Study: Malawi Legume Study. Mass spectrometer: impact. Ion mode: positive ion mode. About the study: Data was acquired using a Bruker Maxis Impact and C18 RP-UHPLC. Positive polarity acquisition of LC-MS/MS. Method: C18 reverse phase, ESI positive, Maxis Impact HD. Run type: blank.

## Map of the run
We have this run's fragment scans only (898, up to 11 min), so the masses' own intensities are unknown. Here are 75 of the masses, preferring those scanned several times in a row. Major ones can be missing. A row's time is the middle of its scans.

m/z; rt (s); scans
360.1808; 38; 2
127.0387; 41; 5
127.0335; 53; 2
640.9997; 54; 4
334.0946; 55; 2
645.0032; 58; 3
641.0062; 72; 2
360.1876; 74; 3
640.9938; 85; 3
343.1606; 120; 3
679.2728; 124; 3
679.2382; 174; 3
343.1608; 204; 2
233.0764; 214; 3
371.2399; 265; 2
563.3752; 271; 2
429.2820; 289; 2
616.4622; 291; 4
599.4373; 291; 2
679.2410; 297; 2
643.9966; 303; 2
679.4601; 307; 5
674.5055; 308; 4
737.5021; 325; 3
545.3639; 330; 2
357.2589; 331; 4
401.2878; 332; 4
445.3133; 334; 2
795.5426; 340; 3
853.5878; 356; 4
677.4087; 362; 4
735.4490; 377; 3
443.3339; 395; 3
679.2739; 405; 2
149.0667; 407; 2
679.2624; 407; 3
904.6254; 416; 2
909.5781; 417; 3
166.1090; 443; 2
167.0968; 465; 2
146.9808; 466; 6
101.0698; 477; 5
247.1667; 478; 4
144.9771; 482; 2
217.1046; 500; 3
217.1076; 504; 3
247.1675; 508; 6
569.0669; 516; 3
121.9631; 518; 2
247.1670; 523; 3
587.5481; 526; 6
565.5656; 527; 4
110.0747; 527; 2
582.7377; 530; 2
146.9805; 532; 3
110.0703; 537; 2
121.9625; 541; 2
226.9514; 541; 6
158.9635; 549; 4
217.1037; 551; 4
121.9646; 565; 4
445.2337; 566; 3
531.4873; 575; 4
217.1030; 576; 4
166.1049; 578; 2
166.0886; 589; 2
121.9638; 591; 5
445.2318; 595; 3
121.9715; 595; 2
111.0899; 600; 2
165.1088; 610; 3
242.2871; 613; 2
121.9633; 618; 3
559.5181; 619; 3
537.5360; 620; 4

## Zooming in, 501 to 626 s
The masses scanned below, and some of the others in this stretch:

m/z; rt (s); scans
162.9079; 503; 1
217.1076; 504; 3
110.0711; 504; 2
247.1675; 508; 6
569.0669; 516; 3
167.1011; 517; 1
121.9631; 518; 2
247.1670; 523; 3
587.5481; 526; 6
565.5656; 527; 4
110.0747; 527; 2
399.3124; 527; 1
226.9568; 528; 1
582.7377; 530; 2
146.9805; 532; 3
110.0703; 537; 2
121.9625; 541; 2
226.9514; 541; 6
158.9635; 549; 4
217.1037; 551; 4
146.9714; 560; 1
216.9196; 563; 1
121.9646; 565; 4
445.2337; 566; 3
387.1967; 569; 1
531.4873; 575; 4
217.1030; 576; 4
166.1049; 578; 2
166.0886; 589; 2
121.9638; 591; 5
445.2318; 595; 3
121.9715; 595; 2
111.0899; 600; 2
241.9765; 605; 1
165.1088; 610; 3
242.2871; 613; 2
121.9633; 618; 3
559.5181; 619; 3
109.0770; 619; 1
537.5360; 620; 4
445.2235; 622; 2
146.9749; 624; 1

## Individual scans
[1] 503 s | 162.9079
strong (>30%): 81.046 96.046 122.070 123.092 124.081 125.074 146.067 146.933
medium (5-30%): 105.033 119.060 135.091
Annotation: No annotation.

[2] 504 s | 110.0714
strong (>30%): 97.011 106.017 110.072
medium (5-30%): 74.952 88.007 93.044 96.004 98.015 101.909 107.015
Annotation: Ion formula probably C5H8N3+. A better scan would help confirm this.

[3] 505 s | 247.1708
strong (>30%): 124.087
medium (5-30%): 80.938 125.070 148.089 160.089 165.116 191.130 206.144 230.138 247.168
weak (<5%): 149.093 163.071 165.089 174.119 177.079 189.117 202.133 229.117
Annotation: Ion formula probably C16H23O2+.

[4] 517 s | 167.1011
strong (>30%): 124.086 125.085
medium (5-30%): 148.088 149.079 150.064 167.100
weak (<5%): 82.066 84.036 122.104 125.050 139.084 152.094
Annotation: C8H12N3O+; most likely C8H11N3O as [M+H]+. No structure assigned. What was isolated is the M+1 isotope of that ion.

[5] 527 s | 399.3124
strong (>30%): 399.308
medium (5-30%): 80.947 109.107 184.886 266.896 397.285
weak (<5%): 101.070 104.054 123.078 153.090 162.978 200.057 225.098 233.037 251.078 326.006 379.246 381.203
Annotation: Fragments with one fitting formula: 101.070 C4H9N2O+.

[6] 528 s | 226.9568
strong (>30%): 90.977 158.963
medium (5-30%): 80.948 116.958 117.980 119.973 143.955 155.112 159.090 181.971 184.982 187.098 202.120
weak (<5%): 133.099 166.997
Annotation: Reads as inorganic or metal-containing ion.

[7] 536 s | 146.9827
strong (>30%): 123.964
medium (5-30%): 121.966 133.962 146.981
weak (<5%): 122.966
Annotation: Reads as inorganic or metal-containing ion.

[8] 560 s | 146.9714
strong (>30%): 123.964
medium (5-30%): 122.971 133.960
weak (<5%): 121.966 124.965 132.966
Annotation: Reads as inorganic or metal-containing ion.

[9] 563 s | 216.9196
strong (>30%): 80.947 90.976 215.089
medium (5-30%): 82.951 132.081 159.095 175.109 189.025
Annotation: Reads as inorganic or metal-containing ion.

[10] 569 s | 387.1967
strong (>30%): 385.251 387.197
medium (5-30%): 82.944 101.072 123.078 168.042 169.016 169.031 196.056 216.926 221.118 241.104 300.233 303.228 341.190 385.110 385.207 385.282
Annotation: Losses from the precursor: CH2O2 to 341.190. Fragments with one fitting formula: 101.072 C4H9N2O+.

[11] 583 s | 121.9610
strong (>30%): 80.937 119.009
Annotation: Reads as inorganic or metal-containing ion. A better scan would help confirm this.

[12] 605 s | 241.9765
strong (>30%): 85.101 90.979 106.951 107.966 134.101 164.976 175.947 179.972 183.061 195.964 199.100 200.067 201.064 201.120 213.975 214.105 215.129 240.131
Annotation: Ion formula probably C10H6Cl2NO2+. A better scan would help confirm this.

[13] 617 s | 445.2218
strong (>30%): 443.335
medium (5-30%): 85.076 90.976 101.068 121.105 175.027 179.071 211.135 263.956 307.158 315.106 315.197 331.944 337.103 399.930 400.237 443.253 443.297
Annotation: Fragments with one fitting formula: 85.076 C4H9N2+.

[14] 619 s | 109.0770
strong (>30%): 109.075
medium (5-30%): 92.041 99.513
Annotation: Ion formula probably C6H9N2+. A better scan would help confirm this.

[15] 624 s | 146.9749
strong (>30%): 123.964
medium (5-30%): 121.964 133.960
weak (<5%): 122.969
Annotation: Reads as inorganic or metal-containing ion.

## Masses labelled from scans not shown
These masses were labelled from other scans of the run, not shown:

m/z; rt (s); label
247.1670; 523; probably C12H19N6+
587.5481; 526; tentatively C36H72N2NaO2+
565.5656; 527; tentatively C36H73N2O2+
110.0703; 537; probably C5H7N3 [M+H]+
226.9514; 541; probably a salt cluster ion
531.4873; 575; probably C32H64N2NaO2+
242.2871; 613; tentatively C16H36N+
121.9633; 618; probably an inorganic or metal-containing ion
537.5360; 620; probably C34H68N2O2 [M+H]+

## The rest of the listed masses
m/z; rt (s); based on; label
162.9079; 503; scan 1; unassigned
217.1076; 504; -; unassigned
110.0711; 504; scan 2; tentatively C5H8N3+
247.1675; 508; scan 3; tentatively C16H23O2+
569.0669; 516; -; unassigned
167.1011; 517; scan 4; perhaps an isotope peak of C8H12N3O+
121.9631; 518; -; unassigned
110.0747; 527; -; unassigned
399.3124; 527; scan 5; unassigned
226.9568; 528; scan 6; probably an inorganic or metal-containing ion
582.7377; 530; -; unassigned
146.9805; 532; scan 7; probably an inorganic or metal-containing ion
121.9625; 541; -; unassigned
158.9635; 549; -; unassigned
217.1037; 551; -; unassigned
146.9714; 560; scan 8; probably an inorganic or metal-containing ion
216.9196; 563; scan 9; probably an inorganic or metal-containing ion
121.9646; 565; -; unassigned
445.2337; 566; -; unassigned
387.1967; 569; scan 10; unassigned
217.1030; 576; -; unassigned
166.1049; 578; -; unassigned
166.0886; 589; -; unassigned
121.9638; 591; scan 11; probably an inorganic or metal-containing ion
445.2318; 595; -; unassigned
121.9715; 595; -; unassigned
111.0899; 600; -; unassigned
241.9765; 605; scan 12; tentatively C10H6Cl2NO2+
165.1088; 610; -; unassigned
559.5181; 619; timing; probably [M+Na]+ of the molecule that gives 537.5360 (C34H68N2O2)
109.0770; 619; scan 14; tentatively C6H9N2+
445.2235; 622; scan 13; unassigned
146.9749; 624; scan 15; probably an inorganic or metal-containing ion

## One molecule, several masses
- At 620 s, 2 masses probably come from one molecule, C34H68N2O2: 537.5360 [M+H]+ and 559.5181 [M+Na]+.